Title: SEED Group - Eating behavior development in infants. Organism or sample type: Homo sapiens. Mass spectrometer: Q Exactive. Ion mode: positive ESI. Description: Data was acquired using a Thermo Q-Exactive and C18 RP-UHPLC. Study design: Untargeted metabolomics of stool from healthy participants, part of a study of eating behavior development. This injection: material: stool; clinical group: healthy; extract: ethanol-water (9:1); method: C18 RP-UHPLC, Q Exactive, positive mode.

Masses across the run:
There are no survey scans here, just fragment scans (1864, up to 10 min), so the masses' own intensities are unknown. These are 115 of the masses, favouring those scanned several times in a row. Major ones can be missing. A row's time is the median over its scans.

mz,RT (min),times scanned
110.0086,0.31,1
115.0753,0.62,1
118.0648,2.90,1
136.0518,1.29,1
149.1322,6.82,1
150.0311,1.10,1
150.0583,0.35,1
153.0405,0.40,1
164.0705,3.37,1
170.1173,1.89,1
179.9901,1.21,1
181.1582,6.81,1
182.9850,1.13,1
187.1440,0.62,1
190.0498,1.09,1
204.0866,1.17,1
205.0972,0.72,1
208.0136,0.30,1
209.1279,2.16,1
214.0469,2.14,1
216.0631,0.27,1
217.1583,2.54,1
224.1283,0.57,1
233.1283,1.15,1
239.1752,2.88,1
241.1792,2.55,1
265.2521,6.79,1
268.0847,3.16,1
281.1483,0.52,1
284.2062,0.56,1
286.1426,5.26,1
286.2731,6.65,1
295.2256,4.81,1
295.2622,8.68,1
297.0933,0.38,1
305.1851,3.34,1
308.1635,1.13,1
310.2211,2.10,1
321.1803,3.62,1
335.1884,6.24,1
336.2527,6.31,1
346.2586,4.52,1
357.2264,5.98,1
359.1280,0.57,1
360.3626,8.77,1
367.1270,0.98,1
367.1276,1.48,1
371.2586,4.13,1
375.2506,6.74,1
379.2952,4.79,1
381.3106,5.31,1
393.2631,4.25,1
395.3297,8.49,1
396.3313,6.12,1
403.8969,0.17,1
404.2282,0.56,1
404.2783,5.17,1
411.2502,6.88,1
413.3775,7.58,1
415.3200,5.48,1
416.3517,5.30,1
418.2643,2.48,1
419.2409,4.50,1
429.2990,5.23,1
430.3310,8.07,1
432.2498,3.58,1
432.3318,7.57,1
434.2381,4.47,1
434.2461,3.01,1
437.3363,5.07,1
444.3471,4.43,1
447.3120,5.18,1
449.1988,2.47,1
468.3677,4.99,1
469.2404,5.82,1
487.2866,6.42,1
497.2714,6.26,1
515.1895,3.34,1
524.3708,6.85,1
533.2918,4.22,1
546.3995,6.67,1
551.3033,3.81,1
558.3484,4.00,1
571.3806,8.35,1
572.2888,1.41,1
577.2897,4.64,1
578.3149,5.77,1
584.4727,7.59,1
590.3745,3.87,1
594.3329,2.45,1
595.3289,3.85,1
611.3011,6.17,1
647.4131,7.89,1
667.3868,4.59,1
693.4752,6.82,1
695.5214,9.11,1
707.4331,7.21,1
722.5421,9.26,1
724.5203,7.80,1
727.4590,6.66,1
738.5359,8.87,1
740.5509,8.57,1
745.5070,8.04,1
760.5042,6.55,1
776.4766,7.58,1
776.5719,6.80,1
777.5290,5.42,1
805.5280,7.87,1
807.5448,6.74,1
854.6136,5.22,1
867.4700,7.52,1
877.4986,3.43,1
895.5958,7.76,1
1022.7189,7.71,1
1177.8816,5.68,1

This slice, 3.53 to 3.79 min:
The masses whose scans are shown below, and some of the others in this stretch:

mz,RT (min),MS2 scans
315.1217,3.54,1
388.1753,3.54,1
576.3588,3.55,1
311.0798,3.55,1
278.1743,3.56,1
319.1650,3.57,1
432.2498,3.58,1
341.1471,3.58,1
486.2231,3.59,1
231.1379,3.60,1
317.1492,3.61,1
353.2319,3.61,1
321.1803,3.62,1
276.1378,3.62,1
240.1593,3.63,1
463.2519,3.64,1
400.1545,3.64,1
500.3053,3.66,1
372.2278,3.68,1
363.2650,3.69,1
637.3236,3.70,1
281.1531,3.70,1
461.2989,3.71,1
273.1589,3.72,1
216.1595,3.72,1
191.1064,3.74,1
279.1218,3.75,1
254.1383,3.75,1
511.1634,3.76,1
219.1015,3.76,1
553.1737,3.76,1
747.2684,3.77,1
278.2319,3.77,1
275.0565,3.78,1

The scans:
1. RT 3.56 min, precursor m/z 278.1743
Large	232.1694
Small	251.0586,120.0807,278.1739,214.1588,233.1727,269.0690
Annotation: C16H24NO3+; most likely C16H23NO3 as [M+H]+. No structure assigned. Likely class: Carboxylic acids and derivatives.
Annotated peaks:
  m/z 120.0807 C8H10N+
  m/z 214.1588 C15H20N+ loss of CH2O2 + H2O
  m/z 232.1694 C15H22NO+ loss of CH2O2
  m/z 278.1739 C16H24NO3+ (precursor)
Possible structures for C16H23NO3 [M+H]+ (probability):
  CCCCCC(=O)CNC(Cc1ccccc1)C(=O)O (in silico) 0.18
  other 0.82

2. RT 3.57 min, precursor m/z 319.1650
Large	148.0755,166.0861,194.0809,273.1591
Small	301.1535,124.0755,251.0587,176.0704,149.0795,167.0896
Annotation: Ion formula C17H23N2O4+; adduct and structure open.
Annotated peaks:
  m/z 124.0755 C7H10NO+
  m/z 148.0755 C9H10NO+
  m/z 166.0861 C9H12NO2+
  m/z 176.0704 C10H10NO2+
  m/z 194.0809 C10H12NO3+
  m/z 273.1591 C16H21N2O2+ loss of CH2O2
  m/z 301.1535 C17H21N2O3+ loss of H2O

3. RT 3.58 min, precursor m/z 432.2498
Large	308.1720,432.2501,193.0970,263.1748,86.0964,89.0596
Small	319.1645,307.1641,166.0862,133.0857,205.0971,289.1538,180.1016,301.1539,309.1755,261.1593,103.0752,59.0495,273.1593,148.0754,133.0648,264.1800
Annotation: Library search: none. Formula candidates: C23H34N3O5+, score 0.28. Low-mass fragments fit 89.0596 C4H9O2+, 86.0964 C5H12N+. Commonly read as 89.0596 (polyethylene glycol unit), 86.0964 (leucine or isoleucine immonium), though other structures fit.

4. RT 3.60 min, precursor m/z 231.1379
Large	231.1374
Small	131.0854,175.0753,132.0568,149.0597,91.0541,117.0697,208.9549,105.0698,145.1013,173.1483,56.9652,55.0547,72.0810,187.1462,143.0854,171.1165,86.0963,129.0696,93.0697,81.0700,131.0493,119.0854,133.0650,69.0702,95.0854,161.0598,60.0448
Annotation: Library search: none. Formula: undetermined. Losses from the precursor: C4H8 to 175.0753, C2H4O2 to 171.1165. Low-mass fragments fit 171.1165 C13H15+, 145.1013 C11H13+, 143.0854 C11H11+, 131.0854 C10H11+, 129.0696 C10H9+, 119.0854 C9H11+, 117.0697 C9H9+, 105.0698 C8H9+, 95.0854 C7H11+, 93.0697 C7H9+, 91.0541 C7H7+, 86.0963 C5H12N+, 81.0700 C6H9+, 72.0810 C4H10N+, 69.0702 C5H9+, 55.0547 C4H7+. Commonly read as 91.0541 (benzyl or tropylium), 86.0963 (leucine or isoleucine immonium), though other structures fit.

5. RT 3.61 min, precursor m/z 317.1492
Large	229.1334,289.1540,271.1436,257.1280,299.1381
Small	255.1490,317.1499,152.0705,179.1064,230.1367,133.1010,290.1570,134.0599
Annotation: C17H21N2O4+; most likely C17H20N2O4 as [M+H]+. No structure assigned. Likely class: Tetrapyrroles and derivatives.
Annotated peaks:
  m/z 133.1010 C10H13+
  m/z 134.0599 C8H8NO+
  m/z 152.0705 C8H10NO2+
  m/z 179.1064 C11H15O2+
  m/z 229.1334 C14H17N2O+ loss of C3H4O3
  m/z 255.1490 C16H19N2O+ loss of CH2O3
  m/z 257.1280 C15H17N2O2+ loss of C2H4O2
  m/z 271.1436 C16H19N2O2+ loss of CH2O2
  m/z 289.1540 C16H21N2O3+ loss of CO
  m/z 299.1381 C17H19N2O3+ loss of H2O
  m/z 317.1499 C17H21N2O4+ (precursor)
Possible structures for C17H20N2O4 [M+H]+ (probability):
  CCC1=C(C)C(=O)NC1=Cc1[nH]c(C=O)c(CCC(=O)O)c1C (in silico) 0.11
  CCC1=C(C)C(=Cc2[nH]c(C=O)c(CCC(=O)O)c2C)NC1=O (in silico) 0.05
  other 0.84

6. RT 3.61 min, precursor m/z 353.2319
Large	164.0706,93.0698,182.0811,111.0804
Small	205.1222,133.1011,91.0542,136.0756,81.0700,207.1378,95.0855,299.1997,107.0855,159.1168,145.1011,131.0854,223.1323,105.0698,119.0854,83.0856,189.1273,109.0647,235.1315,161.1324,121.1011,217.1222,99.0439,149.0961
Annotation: Ion formula C20H33O5+; adduct and structure open.
Annotated peaks:
  m/z 81.0700 C6H9+
  m/z 83.0856 C6H11+
  m/z 91.0542 C7H7+
  m/z 93.0698 C7H9+
  m/z 95.0855 C7H11+
  m/z 99.0439 C5H7O2+
  m/z 105.0698 C8H9+
  m/z 107.0855 C8H11+
  m/z 109.0647 C7H9O+
  m/z 111.0804 C7H11O+
  m/z 119.0854 C9H11+
  m/z 121.1011 C9H13+
  m/z 131.0854 C10H11+
  m/z 133.1011 C10H13+
  m/z 145.1011 C11H13+
  m/z 149.0961 C10H13O+
  m/z 159.1168 C12H15+
  m/z 161.1324 C12H17+
  m/z 189.1273 C13H17O+
  m/z 205.1222 C13H17O2+
  m/z 207.1378 C13H19O2+
  m/z 223.1323 C13H19O3+
  m/z 299.1997 C20H27O2+ loss of 3 H2O

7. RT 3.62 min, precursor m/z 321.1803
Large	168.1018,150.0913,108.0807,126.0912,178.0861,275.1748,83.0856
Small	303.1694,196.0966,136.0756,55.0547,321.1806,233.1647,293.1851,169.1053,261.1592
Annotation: C17H25N2O4+; most likely C17H24N2O4 as [M+H]+. No structure assigned.
Annotated peaks:
  m/z 55.0547 C4H7+
  m/z 83.0856 C6H11+
  m/z 108.0807 C7H10N+
  m/z 126.0912 C7H12NO+
  m/z 136.0756 C8H10NO+
  m/z 150.0913 C9H12NO+
  m/z 168.1018 C9H14NO2+
  m/z 178.0861 C10H12NO2+
  m/z 196.0966 C10H14NO3+
  m/z 233.1647 C14H21N2O+ loss of C3H4O3
  m/z 261.1592 C15H21N2O2+ loss of C2H4O2
  m/z 275.1748 C16H23N2O2+ loss of CH2O2
  m/z 293.1851 C16H25N2O3+ loss of CO
  m/z 303.1694 C17H23N2O3+ loss of H2O
  m/z 321.1806 C17H25N2O4+ (precursor)

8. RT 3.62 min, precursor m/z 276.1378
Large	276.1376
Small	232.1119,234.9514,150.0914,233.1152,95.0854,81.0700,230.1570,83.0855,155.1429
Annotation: Tentative composition C19H18NO+.
Annotated peaks:
  m/z 81.0700 C6H9+
  m/z 83.0855 C6H11+
  m/z 95.0854 C7H11+
  m/z 150.0914 C9H12NO+
  m/z 232.1119 C17H14N+ loss of C2H4O
  m/z 276.1376 C19H18NO+ (precursor)

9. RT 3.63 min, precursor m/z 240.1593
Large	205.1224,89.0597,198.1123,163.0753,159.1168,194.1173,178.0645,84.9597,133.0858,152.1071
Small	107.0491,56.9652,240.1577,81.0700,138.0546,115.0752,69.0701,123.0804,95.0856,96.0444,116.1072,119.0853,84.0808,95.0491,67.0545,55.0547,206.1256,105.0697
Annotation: Ion formula C13H22NO3+; adduct and structure open.
Annotated peaks:
  m/z 55.0547 C4H7+
  m/z 67.0545 C5H7+
  m/z 69.0701 C5H9+
  m/z 81.0700 C6H9+
  m/z 95.0491 C6H7O+
  m/z 95.0856 C7H11+
  m/z 105.0697 C8H9+
  m/z 107.0491 C7H7O+
  m/z 115.0752 C6H11O2+
  m/z 119.0853 C9H11+
  m/z 123.0804 C8H11O+
  m/z 152.1071 C9H14NO+ loss of C4H8O2
  m/z 159.1168 C12H15+
  m/z 163.0753 C10H11O2+
  m/z 194.1173 C11H16NO2+ loss of C2H6O
  m/z 198.1123 C10H16NO3+ loss of C3H6
  m/z 205.1224 C13H17O2+ loss of H2O + NH3
  m/z 240.1577 C13H22NO3+ (precursor)

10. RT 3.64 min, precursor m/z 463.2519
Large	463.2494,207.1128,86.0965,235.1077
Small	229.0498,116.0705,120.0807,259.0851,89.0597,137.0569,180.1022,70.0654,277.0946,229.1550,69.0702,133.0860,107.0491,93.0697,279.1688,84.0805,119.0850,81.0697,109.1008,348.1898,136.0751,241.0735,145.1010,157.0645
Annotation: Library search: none. Formula: undetermined. Low-mass fragments fit 145.1010 C11H13+, 133.0860 C6H13O3+, 120.0807 C8H10N+, 119.0850 C9H11+, 116.0705 C5H10NO2+, 109.1008 C8H13+, 107.0491 C7H7O+, 93.0697 C7H9+, 89.0597 C4H9O2+, 86.0965 C5H12N+, 84.0805 C5H10N+, 81.0697 C6H9+, 70.0654 C4H8N+, 69.0702 C5H9+. Commonly read as 120.0807 (phenylalanine immonium), 89.0597 (polyethylene glycol unit), 86.0965 (leucine or isoleucine immonium), though other structures fit.

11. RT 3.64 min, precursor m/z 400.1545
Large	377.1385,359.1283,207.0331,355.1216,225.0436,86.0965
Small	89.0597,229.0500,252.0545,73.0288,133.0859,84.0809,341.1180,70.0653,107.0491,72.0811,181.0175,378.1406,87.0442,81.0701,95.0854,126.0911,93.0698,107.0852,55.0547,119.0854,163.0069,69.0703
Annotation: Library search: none. Formula: undetermined. Low-mass fragments fit 133.0859 C6H13O3+, 119.0854 C9H11+, 107.0852 C8H11+, 107.0491 C7H7O+, 95.0854 C7H11+, 93.0698 C7H9+, 89.0597 C4H9O2+, 87.0442 C4H7O2+, 86.0965 C5H12N+, 84.0809 C5H10N+, 81.0701 C6H9+, 73.0288 C3H5O2+, 72.0811 C4H10N+, 70.0653 C4H8N+, 69.0703 C5H9+, 55.0547 C4H7+. Commonly read as 89.0597 (polyethylene glycol unit), 86.0965 (leucine or isoleucine immonium), though other structures fit.

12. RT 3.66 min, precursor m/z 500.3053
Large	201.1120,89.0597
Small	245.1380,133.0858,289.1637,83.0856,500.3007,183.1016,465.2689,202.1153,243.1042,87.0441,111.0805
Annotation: C22H46NO11+; most likely C22H42O11 as [M+NH4]+. No structure assigned.
Annotated peaks:
  m/z 83.0856 C6H11+
  m/z 87.0441 C4H7O2+
  m/z 89.0597 C4H9O2+
  m/z 111.0805 C7H11O+
  m/z 133.0858 C6H13O3+
  m/z 183.1016 C10H15O3+
  m/z 201.1120 C10H17O4+
  m/z 245.1380 C12H21O5+
  m/z 465.2689 C22H41O10+ loss of H2O + NH3
  m/z 500.3007 C22H46NO11+ (precursor)

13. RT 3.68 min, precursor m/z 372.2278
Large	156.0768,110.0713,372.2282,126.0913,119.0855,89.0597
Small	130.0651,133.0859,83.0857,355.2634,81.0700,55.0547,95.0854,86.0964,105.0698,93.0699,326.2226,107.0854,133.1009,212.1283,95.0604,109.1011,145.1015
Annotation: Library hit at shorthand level: FA 15:4 amide of histidine | C21H29N3O3 | [M+H]+.
Annotated peaks:
  m/z 55.0547 C4H7+
  m/z 81.0700 C6H9+
  m/z 83.0857 C6H11+
  m/z 86.0964 C5H12N+
  m/z 93.0699 C7H9+
  m/z 95.0604 C5H7N2+
  m/z 95.0854 C7H11+
  m/z 105.0698 C8H9+
  m/z 107.0854 C8H11+
  m/z 109.1011 C8H13+
  m/z 110.0713 C5H8N3+
  m/z 119.0855 C9H11+
  m/z 126.0913 C7H12NO+
  m/z 130.0651 C9H8N+
  m/z 133.1009 C10H13+
  m/z 145.1015 C11H13+
  m/z 156.0768 C6H10N3O2+
  m/z 212.1283 C11H18NO3+
  m/z 326.2226 C20H28N3O+ loss of CH2O2
  m/z 372.2282 C21H30N3O3+ (precursor)

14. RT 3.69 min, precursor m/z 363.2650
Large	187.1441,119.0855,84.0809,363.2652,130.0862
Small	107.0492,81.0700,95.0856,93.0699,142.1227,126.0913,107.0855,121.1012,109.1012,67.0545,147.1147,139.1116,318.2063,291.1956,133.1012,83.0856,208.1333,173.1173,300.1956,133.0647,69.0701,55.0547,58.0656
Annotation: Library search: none. Formula candidates: C21H35N2O3+, score 0.17. Low-mass fragments fit 173.1173 C9H17O3+, 142.1227 C8H16NO+, 133.1012 C10H13+, 130.0862 C6H12NO2+, 126.0913 C7H12NO+, 121.1012 C9H13+, 119.0855 C9H11+, 109.1012 C8H13+, 107.0855 C8H11+, 107.0492 C7H7O+, 95.0856 C7H11+, 93.0699 C7H9+, 84.0809 C5H10N+, 83.0856 C6H11+, 81.0700 C6H9+, 69.0701 C5H9+, 67.0545 C5H7+, 58.0656 C3H8N+, 55.0547 C4H7+. Commonly read as 84.0809 (lysine or pipecolate immonium), though other structures fit.

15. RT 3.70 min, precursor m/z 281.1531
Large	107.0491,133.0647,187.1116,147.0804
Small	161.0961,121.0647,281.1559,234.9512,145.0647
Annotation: Ion formula C19H21O2+; adduct and structure open.
Annotated peaks:
  m/z 107.0491 C7H7O+
  m/z 121.0647 C8H9O+
  m/z 133.0647 C9H9O+
  m/z 145.0647 C10H9O+
  m/z 147.0804 C10H11O+
  m/z 161.0961 C11H13O+
  m/z 187.1116 C13H15O+ loss of C6H6O
  m/z 281.1559 C19H21O2+ (precursor)

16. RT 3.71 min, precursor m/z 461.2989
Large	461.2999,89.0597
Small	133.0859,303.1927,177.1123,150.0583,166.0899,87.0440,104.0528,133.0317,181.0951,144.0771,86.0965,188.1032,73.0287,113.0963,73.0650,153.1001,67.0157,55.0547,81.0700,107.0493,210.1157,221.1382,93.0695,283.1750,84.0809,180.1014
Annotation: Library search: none. Formula: undetermined. Low-mass fragments fit 133.0859 C6H13O3+, 113.0963 C7H13O+, 107.0493 C7H7O+, 93.0695 C7H9+, 89.0597 C4H9O2+, 87.0440 C4H7O2+, 86.0965 C5H12N+, 84.0809 C5H10N+, 81.0700 C6H9+, 73.0650 C4H9O+, 73.0287 C3H5O2+, 55.0547 C4H7+. Commonly read as 133.0859 (polyethylene glycol unit), 89.0597 (polyethylene glycol unit), though other structures fit.

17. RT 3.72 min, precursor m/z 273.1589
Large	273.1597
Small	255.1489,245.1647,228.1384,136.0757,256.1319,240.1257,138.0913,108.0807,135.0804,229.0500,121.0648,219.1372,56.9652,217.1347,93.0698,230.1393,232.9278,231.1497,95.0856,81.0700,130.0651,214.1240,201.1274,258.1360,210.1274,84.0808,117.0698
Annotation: Tentative composition C16H21N2O2+.
Annotated peaks:
  m/z 81.0700 C6H9+
  m/z 84.0808 C5H10N+
  m/z 93.0698 C7H9+
  m/z 95.0856 C7H11+
  m/z 108.0807 C7H10N+
  m/z 117.0698 C9H9+
  m/z 121.0648 C8H9O+
  m/z 130.0651 C9H8N+
  m/z 135.0804 C9H11O+
  m/z 136.0757 C8H10NO+
  m/z 138.0913 C8H12NO+
  m/z 201.1274 C14H17O+ loss of C2H4N2O
  m/z 210.1274 C15H16N+ loss of CH5NO2
  m/z 219.1372 C14H19O2+ loss of C2H2N2
  m/z 228.1384 C15H18NO+ loss of CH3NO
  m/z 231.1497 C14H19N2O+ loss of C2H2O
  m/z 240.1257 C15H16N2O+•
  m/z 245.1647 C15H21N2O+ loss of CO
  m/z 255.1489 C16H19N2O+ loss of H2O
  m/z 256.1319 C16H18NO2+ loss of NH3
  m/z 258.1360 C15H18N2O2+•
  m/z 273.1597 C16H21N2O2+ (precursor)
Possible structures for C16H20N2O2 [M+H]+ (probability):
  C1CCc2onc(-c3noc4c3CCCCC4)c2CC1 0.14
  other 0.86

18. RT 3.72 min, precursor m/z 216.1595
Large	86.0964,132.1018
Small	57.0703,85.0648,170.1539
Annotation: Level 3: related to the [M+H]+ ion of Leu-C7:0, CCCCCCC(=O)NC(CC(C)C)C(=O)O, with -C2H4 (-28.0313 Da). Formula C11H21NO3, [M+H]+.
Annotated peaks:
  m/z 57.0703 C4H9+
  m/z 85.0648 C5H9O+
  m/z 86.0964 C5H12N+
  m/z 132.1018 C6H14NO2+ loss of C5H8O
  m/z 170.1539 C10H20NO+ loss of CH2O2

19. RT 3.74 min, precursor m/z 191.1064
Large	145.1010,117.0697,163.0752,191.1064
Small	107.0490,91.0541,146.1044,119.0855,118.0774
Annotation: Ion formula C12H15O2+; adduct and structure open. Possibly formed in the source.
Annotated peaks:
  m/z 91.0541 C7H7+
  m/z 107.0490 C7H7O+ loss of C5H8O
  m/z 117.0697 C9H9+ loss of C3H6O2
  m/z 119.0855 C9H11+ loss of C3H4O2
  m/z 145.1010 C11H13+ loss of CH2O2
  m/z 163.0752 C10H11O2+ loss of C2H4
  m/z 191.1064 C12H15O2+ (precursor)

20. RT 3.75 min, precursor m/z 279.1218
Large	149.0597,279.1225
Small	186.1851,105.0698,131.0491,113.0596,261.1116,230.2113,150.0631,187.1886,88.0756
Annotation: C15H19O5+; most likely C15H18O5 as [M+H]+. No structure assigned.
Annotated peaks:
  m/z 105.0698 C8H9+
  m/z 113.0596 C6H9O2+
  m/z 131.0491 C9H7O+
  m/z 149.0597 C9H9O2+
  m/z 261.1116 C15H17O4+ loss of H2O
  m/z 279.1225 C15H19O5+ (precursor)
Possible structures for C15H18O5 [M+H]+ (probability):
  CC(CC(=O)CC(C)c1ccc(C(=O)O)cc1)C(=O)O (in silico) 0.15
  other 0.85

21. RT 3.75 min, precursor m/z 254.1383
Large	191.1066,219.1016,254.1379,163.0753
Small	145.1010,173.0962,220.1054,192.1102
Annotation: Best structure, with high confidence: Ibuprofen carboxy acid, CC(Cc1ccc(C(C)C(=O)O)cc1)C(=O)O (C13H16O4, [M+NH4]+). Likely class: Phenylpropanoic acids.
Annotated peaks:
  m/z 145.1010 C11H13+
  m/z 163.0753 C10H11O2+ loss of C3H9NO2
  m/z 173.0962 C12H13O+
  m/z 191.1066 C12H15O2+ loss of CH5NO2
  m/z 219.1016 C13H15O3+ loss of H2O + NH3
  m/z 254.1379 C13H20NO4+ (precursor)
Possible structures for C13H16O4 [M+NH4]+ (probability):
  Ibuprofen carboxy acid, CC(Cc1ccc(C(C)C(=O)O)cc1)C(=O)O 0.92
  other 0.08

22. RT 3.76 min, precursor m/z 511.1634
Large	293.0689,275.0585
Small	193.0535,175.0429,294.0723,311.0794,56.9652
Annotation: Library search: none. Formula candidates: C24H33O8P2+, score 0.15; C24H31O10S+, score 0.09.

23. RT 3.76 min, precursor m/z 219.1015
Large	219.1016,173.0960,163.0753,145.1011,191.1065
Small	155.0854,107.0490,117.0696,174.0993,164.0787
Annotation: Appears at about the same time as scan 21, and together they fit one molecule, C13H16O4, as [M+NH4]+ there and [M+H-H2O]+ here. The ion is then C13H15O3+.
Annotated peaks:
  m/z 107.0490 C7H7O+
  m/z 117.0696 C9H9+
  m/z 145.1011 C11H13+ loss of C2H2O3
  m/z 155.0854 C12H11+ loss of CH2O2 + H2O
  m/z 163.0753 C10H11O2+ loss of C3H4O
  m/z 173.0960 C12H13O+ loss of CH2O2
  m/z 191.1065 C12H15O2+ loss of CO
  m/z 219.1016 C13H15O3+ (precursor)

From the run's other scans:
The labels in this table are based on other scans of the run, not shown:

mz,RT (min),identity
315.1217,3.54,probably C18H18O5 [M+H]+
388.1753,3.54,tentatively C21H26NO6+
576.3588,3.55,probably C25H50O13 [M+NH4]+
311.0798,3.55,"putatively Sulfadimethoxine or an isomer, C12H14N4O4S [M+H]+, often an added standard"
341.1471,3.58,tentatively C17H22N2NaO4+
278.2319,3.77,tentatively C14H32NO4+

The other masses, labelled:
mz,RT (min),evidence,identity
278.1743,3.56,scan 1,probably C16H23NO3 [M+H]+
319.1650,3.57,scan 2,C17H23N2O4+
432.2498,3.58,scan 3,no label
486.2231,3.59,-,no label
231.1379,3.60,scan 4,no label
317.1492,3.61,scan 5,probably C17H20N2O4 [M+H]+
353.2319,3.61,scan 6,C20H33O5+
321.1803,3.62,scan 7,probably C17H24N2O4 [M+H]+
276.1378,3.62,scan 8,tentatively C19H18NO+
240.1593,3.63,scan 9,C13H22NO3+
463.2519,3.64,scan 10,no label
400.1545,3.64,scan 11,no label
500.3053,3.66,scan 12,probably C22H42O11 [M+NH4]+
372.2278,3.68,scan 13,"putatively FA 15:4 amide of histidine, C21H29N3O3 [M+H]+"
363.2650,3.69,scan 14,no label
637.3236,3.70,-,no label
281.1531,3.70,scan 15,C19H21O2+
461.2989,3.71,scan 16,no label
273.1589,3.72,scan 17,tentatively C16H21N2O2+
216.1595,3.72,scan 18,probably C11H21NO3 [M+H]+
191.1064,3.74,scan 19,C12H15O2+
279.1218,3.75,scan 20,probably C15H18O5 [M+H]+
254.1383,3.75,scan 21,"Ibuprofen carboxy acid, C13H16O4 [M+NH4]+"
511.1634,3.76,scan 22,no label
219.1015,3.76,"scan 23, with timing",probably [M+H-H2O]+ of the molecule that gives 254.1383 (Ibuprofen carboxy acid)
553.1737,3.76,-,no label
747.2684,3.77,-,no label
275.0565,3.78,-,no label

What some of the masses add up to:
- At 3.75 min, 2 masses probably come from one molecule, Ibuprofen carboxy acid (C13H16O4): 254.1383 [M+NH4]+ and 219.1015 [M+H-H2O]+.